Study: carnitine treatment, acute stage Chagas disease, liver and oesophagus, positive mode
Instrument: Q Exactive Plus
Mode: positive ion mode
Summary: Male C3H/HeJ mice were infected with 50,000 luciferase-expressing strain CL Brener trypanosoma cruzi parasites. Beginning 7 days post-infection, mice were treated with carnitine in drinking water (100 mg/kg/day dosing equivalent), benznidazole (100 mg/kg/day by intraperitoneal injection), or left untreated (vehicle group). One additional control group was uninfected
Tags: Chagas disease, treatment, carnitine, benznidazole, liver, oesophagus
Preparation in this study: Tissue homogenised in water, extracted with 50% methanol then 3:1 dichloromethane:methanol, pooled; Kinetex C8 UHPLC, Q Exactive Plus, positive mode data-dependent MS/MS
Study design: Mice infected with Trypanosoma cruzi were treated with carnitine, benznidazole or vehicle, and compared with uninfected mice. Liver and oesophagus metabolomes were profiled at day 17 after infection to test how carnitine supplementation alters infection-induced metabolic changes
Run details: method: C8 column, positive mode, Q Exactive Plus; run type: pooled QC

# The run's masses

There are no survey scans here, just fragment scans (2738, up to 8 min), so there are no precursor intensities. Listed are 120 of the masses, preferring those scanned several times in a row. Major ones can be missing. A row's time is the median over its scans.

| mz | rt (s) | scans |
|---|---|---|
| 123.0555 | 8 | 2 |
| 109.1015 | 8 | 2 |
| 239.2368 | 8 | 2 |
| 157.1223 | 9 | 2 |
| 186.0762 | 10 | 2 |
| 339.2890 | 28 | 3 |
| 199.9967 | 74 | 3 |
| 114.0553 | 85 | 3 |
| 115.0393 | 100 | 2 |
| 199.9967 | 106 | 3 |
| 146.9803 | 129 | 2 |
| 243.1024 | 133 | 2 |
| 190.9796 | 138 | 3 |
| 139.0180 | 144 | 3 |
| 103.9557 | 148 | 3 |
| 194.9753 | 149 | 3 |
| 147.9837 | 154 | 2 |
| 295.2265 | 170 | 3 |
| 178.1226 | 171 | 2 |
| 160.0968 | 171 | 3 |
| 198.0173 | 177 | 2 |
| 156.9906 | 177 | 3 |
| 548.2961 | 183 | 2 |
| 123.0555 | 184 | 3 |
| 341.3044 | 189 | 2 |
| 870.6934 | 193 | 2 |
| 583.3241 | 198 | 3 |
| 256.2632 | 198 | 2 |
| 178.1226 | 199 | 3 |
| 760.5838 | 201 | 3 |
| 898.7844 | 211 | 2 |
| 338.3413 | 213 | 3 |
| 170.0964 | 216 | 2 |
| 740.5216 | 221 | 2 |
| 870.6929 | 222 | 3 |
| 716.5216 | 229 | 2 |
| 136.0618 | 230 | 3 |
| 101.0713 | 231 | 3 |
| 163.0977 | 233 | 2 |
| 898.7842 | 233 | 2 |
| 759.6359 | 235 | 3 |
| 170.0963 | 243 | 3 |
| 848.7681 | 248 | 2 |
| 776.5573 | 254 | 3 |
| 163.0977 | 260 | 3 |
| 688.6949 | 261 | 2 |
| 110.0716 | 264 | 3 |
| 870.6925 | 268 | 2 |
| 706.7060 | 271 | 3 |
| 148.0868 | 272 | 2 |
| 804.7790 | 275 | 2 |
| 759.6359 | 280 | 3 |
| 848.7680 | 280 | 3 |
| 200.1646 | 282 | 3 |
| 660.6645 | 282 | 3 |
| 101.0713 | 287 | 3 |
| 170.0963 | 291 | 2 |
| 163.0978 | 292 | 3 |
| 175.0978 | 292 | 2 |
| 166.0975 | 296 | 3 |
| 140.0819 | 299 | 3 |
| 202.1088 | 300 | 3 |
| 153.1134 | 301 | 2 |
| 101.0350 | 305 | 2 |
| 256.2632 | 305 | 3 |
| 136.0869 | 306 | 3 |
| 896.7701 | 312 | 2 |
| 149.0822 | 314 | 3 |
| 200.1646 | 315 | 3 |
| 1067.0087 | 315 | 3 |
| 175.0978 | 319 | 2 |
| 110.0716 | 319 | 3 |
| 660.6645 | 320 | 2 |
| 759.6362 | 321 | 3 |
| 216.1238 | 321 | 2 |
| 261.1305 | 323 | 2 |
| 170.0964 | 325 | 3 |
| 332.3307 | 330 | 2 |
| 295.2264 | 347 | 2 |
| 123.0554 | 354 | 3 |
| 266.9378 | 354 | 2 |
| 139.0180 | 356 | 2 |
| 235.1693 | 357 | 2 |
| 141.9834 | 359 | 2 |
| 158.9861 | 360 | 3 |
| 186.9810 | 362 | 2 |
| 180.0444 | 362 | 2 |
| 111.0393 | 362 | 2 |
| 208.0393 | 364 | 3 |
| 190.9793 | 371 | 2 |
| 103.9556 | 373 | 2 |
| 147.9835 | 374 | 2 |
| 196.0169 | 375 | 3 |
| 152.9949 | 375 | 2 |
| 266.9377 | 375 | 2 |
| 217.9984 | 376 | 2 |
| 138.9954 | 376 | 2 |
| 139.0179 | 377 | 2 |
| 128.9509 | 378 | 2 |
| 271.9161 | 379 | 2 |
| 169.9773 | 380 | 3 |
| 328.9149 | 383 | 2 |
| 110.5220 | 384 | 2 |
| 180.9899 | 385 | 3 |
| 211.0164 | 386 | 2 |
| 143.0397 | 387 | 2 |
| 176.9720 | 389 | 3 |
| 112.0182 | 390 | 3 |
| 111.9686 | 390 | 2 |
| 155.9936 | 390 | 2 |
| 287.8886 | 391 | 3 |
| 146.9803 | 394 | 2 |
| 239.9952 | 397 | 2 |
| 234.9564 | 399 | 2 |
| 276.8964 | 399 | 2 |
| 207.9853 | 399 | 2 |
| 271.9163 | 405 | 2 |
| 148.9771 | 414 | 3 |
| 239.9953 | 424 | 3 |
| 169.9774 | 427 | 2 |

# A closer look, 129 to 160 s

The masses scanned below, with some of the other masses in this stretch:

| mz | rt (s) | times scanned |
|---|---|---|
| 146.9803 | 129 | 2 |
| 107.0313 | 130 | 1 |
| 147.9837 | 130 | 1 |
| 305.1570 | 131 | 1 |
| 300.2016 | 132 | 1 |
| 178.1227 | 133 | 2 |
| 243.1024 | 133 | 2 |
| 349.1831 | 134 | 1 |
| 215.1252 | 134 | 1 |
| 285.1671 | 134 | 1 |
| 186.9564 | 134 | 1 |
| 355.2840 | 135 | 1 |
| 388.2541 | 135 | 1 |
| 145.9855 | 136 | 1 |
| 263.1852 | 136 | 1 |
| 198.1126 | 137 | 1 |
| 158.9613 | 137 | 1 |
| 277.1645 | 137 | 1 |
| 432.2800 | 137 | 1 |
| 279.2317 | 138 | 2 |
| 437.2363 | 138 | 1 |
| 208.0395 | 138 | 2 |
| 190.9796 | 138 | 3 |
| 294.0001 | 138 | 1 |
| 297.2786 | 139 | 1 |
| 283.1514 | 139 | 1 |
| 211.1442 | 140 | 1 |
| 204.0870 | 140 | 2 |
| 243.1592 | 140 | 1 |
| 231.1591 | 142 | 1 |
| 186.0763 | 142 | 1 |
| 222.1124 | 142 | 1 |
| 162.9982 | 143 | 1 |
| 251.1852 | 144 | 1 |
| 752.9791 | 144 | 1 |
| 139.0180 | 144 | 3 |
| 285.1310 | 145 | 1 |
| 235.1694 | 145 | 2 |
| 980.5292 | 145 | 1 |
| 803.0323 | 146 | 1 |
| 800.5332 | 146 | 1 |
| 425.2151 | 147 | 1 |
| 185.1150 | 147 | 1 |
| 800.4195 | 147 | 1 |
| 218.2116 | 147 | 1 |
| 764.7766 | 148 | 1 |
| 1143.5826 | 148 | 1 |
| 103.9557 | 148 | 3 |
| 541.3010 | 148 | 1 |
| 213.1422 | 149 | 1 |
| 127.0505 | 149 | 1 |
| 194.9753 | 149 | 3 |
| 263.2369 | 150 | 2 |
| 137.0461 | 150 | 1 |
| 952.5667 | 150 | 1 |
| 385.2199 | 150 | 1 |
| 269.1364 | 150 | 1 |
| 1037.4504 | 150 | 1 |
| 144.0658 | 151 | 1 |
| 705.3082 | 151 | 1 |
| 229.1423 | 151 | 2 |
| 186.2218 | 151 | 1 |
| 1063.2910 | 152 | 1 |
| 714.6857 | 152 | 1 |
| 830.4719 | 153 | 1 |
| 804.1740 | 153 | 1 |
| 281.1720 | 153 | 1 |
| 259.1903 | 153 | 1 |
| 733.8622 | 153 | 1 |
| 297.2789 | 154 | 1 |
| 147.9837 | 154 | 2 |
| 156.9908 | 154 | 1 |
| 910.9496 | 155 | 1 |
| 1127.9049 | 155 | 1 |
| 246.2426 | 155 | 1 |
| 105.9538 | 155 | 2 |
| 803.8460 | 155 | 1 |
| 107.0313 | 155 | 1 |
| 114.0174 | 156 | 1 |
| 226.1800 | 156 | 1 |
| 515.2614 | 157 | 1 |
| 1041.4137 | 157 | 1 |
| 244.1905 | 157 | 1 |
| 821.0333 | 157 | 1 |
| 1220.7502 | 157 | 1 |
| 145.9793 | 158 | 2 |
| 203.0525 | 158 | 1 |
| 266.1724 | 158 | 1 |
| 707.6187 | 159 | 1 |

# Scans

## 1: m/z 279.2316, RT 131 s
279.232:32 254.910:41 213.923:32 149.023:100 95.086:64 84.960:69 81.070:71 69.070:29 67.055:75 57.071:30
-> The ion is C18H31O2+. Confidence 1.00. Class: Fatty Acyls.
Annotated peaks:
279.232 = C18H31O2+ precursor
95.086 = C7H11+
81.070 = C6H9+
69.070 = C5H9+
67.055 = C5H7+
57.071 = C4H9+

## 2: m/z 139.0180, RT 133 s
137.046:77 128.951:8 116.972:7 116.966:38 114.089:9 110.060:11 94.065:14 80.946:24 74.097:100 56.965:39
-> Likely inorganic or metal-containing ion. A better scan would help confirm this. Confidence 0.78.

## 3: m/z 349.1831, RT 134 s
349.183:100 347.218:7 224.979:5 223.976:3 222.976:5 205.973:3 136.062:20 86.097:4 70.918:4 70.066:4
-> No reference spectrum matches. Formula: undetermined. Small ions: 136.062 C5H6N5+, 86.097 C5H12N+, 70.066 C4H8N+. Possible markers: 136.062 (protonated adenine), 86.097 (leucine or isoleucine immonium), 70.066 (proline immonium).

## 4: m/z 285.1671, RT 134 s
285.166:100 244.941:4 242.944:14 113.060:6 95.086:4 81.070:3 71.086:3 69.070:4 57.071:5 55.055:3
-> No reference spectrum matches. Formula: undetermined. Small ions: 95.086 C7H11+, 81.070 C6H9+, 71.086 C5H11+, 69.070 C5H9+.

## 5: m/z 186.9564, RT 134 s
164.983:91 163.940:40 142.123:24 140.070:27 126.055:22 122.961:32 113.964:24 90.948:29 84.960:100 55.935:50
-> Likely inorganic or metal-containing ion. Confidence 0.80.

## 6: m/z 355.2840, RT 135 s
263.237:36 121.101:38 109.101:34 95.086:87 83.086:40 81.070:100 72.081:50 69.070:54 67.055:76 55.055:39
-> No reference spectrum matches. Formula: undetermined. Small ions: 121.101 C9H13+, 109.101 C8H13+, 95.086 C7H11+, 83.086 C6H11+, 81.070 C6H9+, 72.081 C4H10N+, 69.070 C5H9+, 67.055 C5H7+.

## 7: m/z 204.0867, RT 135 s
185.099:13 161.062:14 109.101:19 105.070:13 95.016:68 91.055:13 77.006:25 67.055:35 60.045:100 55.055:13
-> The ion is C8H14NO5+. A better scan would help confirm this. Confidence 0.97.
Structure candidates for C8H15NO6 [M+H-H2O]+, most likely first:
N-Acetyl-glucopyranosylamine, CC(=O)NC1OC(CO)C(O)C(O)C1O (0.09)
N-acetylglucosamine, CC(=O)NC1C(O)OC(CO)C(O)C1O (0.03)
none of these (0.88)
Annotated peaks:
91.055 = C7H7+
67.055 = C5H7+
60.045 = C2H6NO+
55.055 = C4H7+

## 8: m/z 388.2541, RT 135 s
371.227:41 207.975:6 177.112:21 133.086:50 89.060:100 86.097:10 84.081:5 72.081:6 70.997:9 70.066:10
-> Likely Octaethylene glycol, OCCOCCOCCOCCOCCOCCOCCOCCO (C16H34O9, [M+NH4]+). Confidence 0.88. Class: Organooxygen compounds.
Structure candidates for C16H34O9 [M+NH4]+, most likely first:
Octaethylene glycol, OCCOCCOCCOCCOCCOCCOCCOCCO (0.88)
none of these (0.12)
Annotated peaks:
177.112 = C8H17O4+ from *CCOCCOCCOCCO
133.086 = C6H13O3+ from *CCOCCOCCO
89.060 = C4H9O2+ from *CCOCCO

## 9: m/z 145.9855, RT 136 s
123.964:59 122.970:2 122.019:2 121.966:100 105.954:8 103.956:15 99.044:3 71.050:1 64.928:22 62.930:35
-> Likely inorganic or metal-containing ion. Confidence 0.80.

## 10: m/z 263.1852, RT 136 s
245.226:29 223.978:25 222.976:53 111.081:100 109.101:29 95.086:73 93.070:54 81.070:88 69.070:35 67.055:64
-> C13H27O5+; most likely C13H26O5 as [M+H]+. No structure assigned. Confidence 0.95.
Annotated peaks:
111.081 = C7H11O+
109.101 = C8H13+
95.086 = C7H11+
93.070 = C7H9+
81.070 = C6H9+
69.070 = C5H9+
67.055 = C5H7+

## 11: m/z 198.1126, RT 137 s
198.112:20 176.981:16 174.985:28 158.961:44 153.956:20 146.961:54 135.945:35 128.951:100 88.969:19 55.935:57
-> Tentative composition C10H16NO3+. A better scan would help confirm this. Much of the strong signal is not assigned to this ion.

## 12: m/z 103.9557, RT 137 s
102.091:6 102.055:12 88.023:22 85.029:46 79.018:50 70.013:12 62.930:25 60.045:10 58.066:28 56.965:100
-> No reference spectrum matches. Formula: undetermined.

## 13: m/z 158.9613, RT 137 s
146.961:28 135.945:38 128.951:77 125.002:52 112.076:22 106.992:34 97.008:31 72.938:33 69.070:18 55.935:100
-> Likely salt cluster ion. Confidence 0.80.

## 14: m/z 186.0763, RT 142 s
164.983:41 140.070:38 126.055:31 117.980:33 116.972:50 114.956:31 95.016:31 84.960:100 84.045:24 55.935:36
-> The ion is C8H12NO4+. A better scan would help confirm this. Much of the strong signal is not assigned to this ion.

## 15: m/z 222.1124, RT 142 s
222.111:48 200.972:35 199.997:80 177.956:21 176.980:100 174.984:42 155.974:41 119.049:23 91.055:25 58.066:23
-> Tentative composition C12H16NO3+. This ion alone may not settle the call. Much of the strong signal is not assigned to this ion.

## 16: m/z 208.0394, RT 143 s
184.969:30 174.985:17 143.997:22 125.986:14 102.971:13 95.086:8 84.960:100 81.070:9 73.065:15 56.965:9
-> Likely inorganic or metal-containing ion. Confidence 0.80.

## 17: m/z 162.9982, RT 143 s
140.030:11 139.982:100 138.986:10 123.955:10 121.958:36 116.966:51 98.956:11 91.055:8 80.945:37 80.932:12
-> Likely inorganic or metal-containing ion. A better scan would help confirm this. Confidence 0.78.

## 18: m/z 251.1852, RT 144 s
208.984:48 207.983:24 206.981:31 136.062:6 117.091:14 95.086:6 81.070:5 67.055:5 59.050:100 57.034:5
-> C12H27O5+; most likely C12H26O5 as [M+H]+. No structure assigned. Confidence 0.89. Class: Organooxygen compounds.
Structure candidates for C12H26O5 [M+H]+, most likely first:
Tetrapropylene glycol, CC(O)COC(C)COC(C)COC(C)CO (0.29)
CC(O)COCC(C)OC(C)COCC(C)O (0.03)
none of these (0.68)
Annotated peaks:
117.091 = C6H13O2+
95.086 = C7H11+
81.070 = C6H9+
67.055 = C5H7+
59.050 = C3H7O+
57.034 = C3H5O+

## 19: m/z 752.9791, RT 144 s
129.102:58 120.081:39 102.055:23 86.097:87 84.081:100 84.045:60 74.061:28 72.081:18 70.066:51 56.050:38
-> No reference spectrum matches. Formula: undetermined. Small ions: 129.102 C6H13N2O+, 120.081 C8H10N+, 102.055 C4H8NO2+, 86.097 C5H12N+, 84.081 C5H10N+, 84.045 C4H6NO+, 74.061 C3H8NO+, 72.081 C4H10N+, 70.066 C4H8N+. Possible markers: 120.081 (phenylalanine immonium), 86.097 (leucine or isoleucine immonium), 84.081 (lysine or pipecolate immonium).

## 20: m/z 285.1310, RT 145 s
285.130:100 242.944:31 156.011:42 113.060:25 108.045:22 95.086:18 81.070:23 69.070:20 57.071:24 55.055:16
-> Tentative composition C12H22NaO6+. This ion alone may not settle the call. Confidence 0.78.
Annotated peaks:
285.130 = C12H22NaO6+ precursor
113.060 = C6H9O2+
95.086 = C7H11+
81.070 = C6H9+
69.070 = C5H9+
57.071 = C4H9+
55.055 = C4H7+

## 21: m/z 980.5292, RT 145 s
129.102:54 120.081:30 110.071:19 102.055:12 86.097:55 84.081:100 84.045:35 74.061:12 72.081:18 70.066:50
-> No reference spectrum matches. Formula: undetermined. Small ions: 129.102 C6H13N2O+, 120.081 C8H10N+, 110.071 C5H8N3+, 102.055 C4H8NO2+, 86.097 C5H12N+, 84.081 C5H10N+, 84.045 C4H6NO+, 74.061 C3H8NO+, 72.081 C4H10N+, 70.066 C4H8N+. Possible markers: 120.081 (phenylalanine immonium), 110.071 (histidine immonium), 86.097 (leucine or isoleucine immonium).

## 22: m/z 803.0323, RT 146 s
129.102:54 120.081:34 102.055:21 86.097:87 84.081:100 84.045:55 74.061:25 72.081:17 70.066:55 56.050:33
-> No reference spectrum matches. Formula: undetermined. Small ions: 129.102 C6H13N2O+, 120.081 C8H10N+, 102.055 C4H8NO2+, 86.097 C5H12N+, 84.081 C5H10N+, 84.045 C4H6NO+, 74.061 C3H8NO+, 72.081 C4H10N+, 70.066 C4H8N+. Possible markers: 120.081 (phenylalanine immonium), 86.097 (leucine or isoleucine immonium), 84.081 (lysine or pipecolate immonium).

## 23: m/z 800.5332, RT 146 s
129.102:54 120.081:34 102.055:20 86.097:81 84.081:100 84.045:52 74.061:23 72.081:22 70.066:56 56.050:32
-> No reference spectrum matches. Formula: undetermined. Small ions: 129.102 C6H13N2O+, 120.081 C8H10N+, 102.055 C4H8NO2+, 86.097 C5H12N+, 84.081 C5H10N+, 84.045 C4H6NO+, 74.061 C3H8NO+, 72.081 C4H10N+, 70.066 C4H8N+. Possible markers: 120.081 (phenylalanine immonium), 86.097 (leucine or isoleucine immonium), 84.081 (lysine or pipecolate immonium).

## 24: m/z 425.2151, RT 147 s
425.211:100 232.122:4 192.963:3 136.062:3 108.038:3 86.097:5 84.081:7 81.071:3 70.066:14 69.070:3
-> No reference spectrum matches. Formula: undetermined. Small ions: 136.062 C5H6N5+, 86.097 C5H12N+, 84.081 C5H10N+, 69.070 C5H9+. Possible markers: 136.062 (protonated adenine), 86.097 (leucine or isoleucine immonium), 84.081 (lysine or pipecolate immonium).

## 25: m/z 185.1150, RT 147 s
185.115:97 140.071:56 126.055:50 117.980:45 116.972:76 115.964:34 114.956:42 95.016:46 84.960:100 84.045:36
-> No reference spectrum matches. Formula: undetermined. Small ions: 140.071 C7H10NO2+, 126.055 C6H8NO2+.

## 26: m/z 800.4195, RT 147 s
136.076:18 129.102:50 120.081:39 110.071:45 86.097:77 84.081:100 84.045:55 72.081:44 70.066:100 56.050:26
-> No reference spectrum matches. Formula: undetermined. Small ions: 136.076 C8H10NO+, 129.102 C6H13N2O+, 120.081 C8H10N+, 110.071 C5H8N3+, 86.097 C5H12N+, 84.081 C5H10N+, 84.045 C4H6NO+, 72.081 C4H10N+, 70.066 C4H8N+. Possible markers: 136.076 (tyrosine immonium), 120.081 (phenylalanine immonium), 110.071 (histidine immonium).

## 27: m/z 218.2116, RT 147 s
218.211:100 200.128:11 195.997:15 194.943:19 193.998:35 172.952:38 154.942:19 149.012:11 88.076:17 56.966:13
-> Tentative composition C12H28NO2+. A better scan would help confirm this.

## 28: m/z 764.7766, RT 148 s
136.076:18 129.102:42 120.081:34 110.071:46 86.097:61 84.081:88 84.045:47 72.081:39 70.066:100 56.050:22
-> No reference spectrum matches. Formula: undetermined. Small ions: 136.076 C8H10NO+, 129.102 C6H13N2O+, 120.081 C8H10N+, 110.071 C5H8N3+, 86.097 C5H12N+, 84.081 C5H10N+, 84.045 C4H6NO+, 72.081 C4H10N+, 70.066 C4H8N+. Possible markers: 136.076 (tyrosine immonium), 120.081 (phenylalanine immonium), 110.071 (histidine immonium).

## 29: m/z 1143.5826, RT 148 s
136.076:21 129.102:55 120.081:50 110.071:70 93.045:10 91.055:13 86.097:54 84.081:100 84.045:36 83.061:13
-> Tentative composition C56H79N12O14+. Confidence 0.53.
Annotated peaks:
136.076 = C8H10NO+
129.102 = C6H13N2O+
120.081 = C8H10N+
110.071 = C5H8N3+
93.045 = C5H5N2+
91.055 = C7H7+
86.097 = C5H12N+
84.081 = C5H10N+
84.045 = C4H6NO+
83.061 = C4H7N2+

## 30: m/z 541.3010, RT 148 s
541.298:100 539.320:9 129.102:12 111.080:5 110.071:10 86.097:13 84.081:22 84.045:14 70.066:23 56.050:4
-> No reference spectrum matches. Formula: undetermined. Small ions: 129.102 C6H13N2O+, 111.080 C7H11O+, 110.071 C5H8N3+, 86.097 C5H12N+, 84.081 C5H10N+, 84.045 C4H6NO+, 70.066 C4H8N+, 56.050 C3H6N+. Possible markers: 110.071 (histidine immonium), 86.097 (leucine or isoleucine immonium), 84.081 (lysine or pipecolate immonium).

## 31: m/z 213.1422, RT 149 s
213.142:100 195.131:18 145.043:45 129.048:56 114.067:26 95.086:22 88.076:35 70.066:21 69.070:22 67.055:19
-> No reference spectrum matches. Formula: undetermined. Small ions: 95.086 C7H11+, 69.070 C5H9+, 67.055 C5H7+.

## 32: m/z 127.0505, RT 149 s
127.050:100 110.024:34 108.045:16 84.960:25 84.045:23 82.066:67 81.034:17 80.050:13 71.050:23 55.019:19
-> C5H7N2O2+; most likely C5H6N2O2 as [M+H]+. No structure assigned.

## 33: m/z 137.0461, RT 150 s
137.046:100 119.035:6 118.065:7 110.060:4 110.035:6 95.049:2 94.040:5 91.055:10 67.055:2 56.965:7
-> C5H5N4O+; most likely C5H4N4O as [M+H]+. No structure assigned.

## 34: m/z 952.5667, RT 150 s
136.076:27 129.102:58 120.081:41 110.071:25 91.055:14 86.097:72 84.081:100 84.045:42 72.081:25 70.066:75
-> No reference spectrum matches. Formula: undetermined. Small ions: 136.076 C8H10NO+, 129.102 C6H13N2O+, 120.081 C8H10N+, 110.071 C5H8N3+, 91.055 C7H7+, 86.097 C5H12N+, 84.081 C5H10N+, 84.045 C4H6NO+, 72.081 C4H10N+, 70.066 C4H8N+. Possible markers: 136.076 (tyrosine immonium), 120.081 (phenylalanine immonium), 110.071 (histidine immonium).

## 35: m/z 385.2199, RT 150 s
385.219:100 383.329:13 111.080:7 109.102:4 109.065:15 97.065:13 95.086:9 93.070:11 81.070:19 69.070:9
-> Tentative composition C18H34NaO7+. This ion alone may not settle the call. Confidence 0.79.
Annotated peaks:
385.219 = C18H34NaO7+ precursor
111.080 = C7H11O+
109.102 = C8H13+
109.065 = C7H9O+
97.065 = C6H9O+
95.086 = C7H11+
93.070 = C7H9+
81.070 = C6H9+
69.070 = C5H9+

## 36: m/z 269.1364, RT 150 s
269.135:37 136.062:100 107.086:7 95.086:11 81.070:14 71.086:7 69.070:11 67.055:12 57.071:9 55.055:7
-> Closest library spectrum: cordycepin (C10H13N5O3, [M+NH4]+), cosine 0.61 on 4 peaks; too weak to name it. Formula: undetermined. Small ions: 136.062 C5H6N5+, 107.086 C8H11+, 95.086 C7H11+, 81.070 C6H9+, 71.086 C5H11+, 69.070 C5H9+, 67.055 C5H7+. Possible markers: 136.062 (protonated adenine).

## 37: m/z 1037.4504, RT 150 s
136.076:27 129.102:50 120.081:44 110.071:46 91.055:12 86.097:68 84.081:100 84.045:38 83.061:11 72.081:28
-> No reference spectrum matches. Formula: undetermined. Small ions: 136.076 C8H10NO+, 129.102 C6H13N2O+, 120.081 C8H10N+, 110.071 C5H8N3+, 91.055 C7H7+, 86.097 C5H12N+, 84.081 C5H10N+, 84.045 C4H6NO+, 83.061 C4H7N2+, 72.081 C4H10N+. Possible markers: 136.076 (tyrosine immonium), 120.081 (phenylalanine immonium), 110.071 (histidine immonium).

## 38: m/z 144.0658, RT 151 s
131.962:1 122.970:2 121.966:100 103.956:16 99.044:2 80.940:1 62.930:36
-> Tentative composition C6H10NO3+. A better scan would help confirm this. Much of the strong signal is not assigned to this ion.

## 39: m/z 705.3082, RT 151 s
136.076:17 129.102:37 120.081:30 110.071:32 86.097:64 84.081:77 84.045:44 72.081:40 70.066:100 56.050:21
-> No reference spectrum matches. Formula: undetermined. Small ions: 136.076 C8H10NO+, 129.102 C6H13N2O+, 120.081 C8H10N+, 110.071 C5H8N3+, 86.097 C5H12N+, 84.081 C5H10N+, 84.045 C4H6NO+, 72.081 C4H10N+, 70.066 C4H8N+. Possible markers: 136.076 (tyrosine immonium), 120.081 (phenylalanine immonium), 110.071 (histidine immonium).

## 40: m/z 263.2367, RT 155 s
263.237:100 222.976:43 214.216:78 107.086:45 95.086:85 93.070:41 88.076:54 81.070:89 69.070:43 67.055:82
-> The ion is C18H31O+. Confidence 1.00. Class: Fatty Acyls.
Annotated peaks:
263.237 = C18H31O+ precursor
107.086 = C8H11+
95.086 = C7H11+
93.070 = C7H9+
81.070 = C6H9+
69.070 = C5H9+
67.055 = C5H7+

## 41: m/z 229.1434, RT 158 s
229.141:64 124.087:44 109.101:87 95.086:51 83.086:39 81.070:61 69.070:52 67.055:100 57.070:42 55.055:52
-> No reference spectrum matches. Formula: undetermined. Mass differences fit C6H10O4 to 83.086. Small ions: 124.087 C6H10N3+, 109.101 C8H13+, 95.086 C7H11+, 83.086 C6H11+, 81.070 C6H9+, 69.070 C5H9+, 67.055 C5H7+, 57.070 C4H9+.

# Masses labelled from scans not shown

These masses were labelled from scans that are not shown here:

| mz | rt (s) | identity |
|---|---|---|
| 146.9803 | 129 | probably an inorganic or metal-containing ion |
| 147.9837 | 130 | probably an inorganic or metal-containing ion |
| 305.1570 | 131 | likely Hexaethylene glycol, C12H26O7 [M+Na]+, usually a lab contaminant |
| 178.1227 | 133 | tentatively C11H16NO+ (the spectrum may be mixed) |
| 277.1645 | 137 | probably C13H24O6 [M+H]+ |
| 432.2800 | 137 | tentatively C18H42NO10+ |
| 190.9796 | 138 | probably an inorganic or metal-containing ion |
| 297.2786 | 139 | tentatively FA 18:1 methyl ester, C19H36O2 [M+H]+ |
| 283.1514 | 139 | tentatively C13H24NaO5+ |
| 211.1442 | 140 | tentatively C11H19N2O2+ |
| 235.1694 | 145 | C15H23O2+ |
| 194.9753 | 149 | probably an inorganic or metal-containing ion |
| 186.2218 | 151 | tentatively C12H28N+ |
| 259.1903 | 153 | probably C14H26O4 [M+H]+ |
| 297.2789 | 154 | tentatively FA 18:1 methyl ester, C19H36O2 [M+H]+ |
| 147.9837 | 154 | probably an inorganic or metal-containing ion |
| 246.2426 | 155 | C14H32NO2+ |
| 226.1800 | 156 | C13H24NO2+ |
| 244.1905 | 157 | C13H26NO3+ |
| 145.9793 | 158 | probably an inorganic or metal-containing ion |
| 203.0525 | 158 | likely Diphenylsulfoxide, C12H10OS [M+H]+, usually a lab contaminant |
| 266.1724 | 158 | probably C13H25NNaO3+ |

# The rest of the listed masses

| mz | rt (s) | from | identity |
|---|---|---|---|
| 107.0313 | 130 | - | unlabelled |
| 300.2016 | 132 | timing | probably [M+NH4]+ of the molecule that gives 305.1570 (likely Hexaethylene glycol), usually a lab contaminant |
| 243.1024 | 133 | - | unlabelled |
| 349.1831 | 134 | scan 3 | unlabelled |
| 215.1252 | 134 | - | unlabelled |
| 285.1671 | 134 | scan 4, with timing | probably [M+Na]+ of the molecule that gives 263.1852 (C13H26O5) |
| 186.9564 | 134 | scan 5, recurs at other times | probably an inorganic or metal-containing ion (perhaps background, or a peak's tail) |
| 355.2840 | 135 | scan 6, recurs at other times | unlabelled (perhaps background, or a peak's tail) |
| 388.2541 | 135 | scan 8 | likely Octaethylene glycol, C16H34O9 [M+NH4]+, usually a lab contaminant |
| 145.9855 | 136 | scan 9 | probably an inorganic or metal-containing ion |
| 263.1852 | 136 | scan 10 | probably C13H26O5 [M+H]+ |
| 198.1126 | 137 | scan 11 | tentatively C10H16NO3+ (the spectrum may be mixed) |
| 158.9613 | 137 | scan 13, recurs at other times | probably a salt cluster ion (perhaps background, or a peak's tail) |
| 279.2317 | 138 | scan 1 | C18H31O2+ |
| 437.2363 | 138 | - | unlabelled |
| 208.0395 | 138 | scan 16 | probably an inorganic or metal-containing ion |
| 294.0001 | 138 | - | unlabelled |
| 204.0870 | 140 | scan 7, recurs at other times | probably C8H14NO5+ (perhaps background, or a peak's tail) |
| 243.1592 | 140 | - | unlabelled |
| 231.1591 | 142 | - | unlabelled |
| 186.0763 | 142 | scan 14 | probably C8H12NO4+ (the spectrum may be mixed) |
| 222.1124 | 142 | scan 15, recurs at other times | tentatively C12H16NO3+ (the spectrum may be mixed) (perhaps background, or a peak's tail) |
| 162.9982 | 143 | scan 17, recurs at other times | probably an inorganic or metal-containing ion (perhaps background, or a peak's tail) |
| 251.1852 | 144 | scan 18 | probably C12H26O5 [M+H]+ |
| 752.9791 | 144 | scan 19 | unlabelled |
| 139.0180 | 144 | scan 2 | probably an inorganic or metal-containing ion |
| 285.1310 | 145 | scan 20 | tentatively C12H22NaO6+ |
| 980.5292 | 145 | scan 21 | unlabelled |
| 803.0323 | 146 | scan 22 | unlabelled |
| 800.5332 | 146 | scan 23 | unlabelled |
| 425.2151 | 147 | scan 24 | unlabelled |
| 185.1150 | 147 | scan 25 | unlabelled |
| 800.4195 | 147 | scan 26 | unlabelled |
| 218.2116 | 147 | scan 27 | tentatively C12H28NO2+ |
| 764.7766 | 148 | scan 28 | unlabelled |
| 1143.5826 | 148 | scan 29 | tentatively C56H79N12O14+ |
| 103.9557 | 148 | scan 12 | unlabelled |
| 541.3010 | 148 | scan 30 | unlabelled |
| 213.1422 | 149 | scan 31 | unlabelled |
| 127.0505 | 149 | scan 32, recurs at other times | probably C5H6N2O2 [M+H]+ (perhaps background, or a peak's tail) |
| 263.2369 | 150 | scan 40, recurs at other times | C18H31O+ (perhaps background, or a peak's tail) |
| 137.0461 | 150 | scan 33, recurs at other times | probably C5H4N4O [M+H]+ (perhaps background, or a peak's tail) |
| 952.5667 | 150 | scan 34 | unlabelled |
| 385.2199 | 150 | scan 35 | tentatively C18H34NaO7+ |
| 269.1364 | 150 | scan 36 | unlabelled |
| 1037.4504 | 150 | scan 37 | unlabelled |
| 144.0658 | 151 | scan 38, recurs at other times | tentatively C6H10NO3+ (the spectrum may be mixed) (perhaps background, or a peak's tail) |
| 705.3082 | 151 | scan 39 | unlabelled |
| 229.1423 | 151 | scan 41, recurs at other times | unlabelled (perhaps background, or a peak's tail) |
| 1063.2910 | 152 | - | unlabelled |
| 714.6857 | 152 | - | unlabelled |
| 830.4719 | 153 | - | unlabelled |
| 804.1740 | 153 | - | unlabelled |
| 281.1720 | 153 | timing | probably [M+Na]+ of the molecule that gives 259.1903 (C14H26O4) |
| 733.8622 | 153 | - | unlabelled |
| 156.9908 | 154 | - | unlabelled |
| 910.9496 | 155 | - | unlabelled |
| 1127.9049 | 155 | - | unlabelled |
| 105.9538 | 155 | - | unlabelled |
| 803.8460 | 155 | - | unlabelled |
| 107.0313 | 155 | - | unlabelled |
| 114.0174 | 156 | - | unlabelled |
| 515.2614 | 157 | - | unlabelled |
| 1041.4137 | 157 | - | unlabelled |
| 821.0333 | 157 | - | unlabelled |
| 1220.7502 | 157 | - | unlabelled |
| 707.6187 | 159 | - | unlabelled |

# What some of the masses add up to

- At 131 s, 2 masses probably come from one molecule, likely Hexaethylene glycol (C12H26O7), usually a lab contaminant: 305.1570 [M+Na]+ and 300.2016 [M+NH4]+.
- At 136 s, 2 masses probably come from one molecule, C13H26O5: 263.1852 [M+H]+ and 285.1671 [M+Na]+.
- At 153 s, 2 masses probably come from one molecule, C14H26O4: 259.1903 [M+H]+ and 281.1720 [M+Na]+.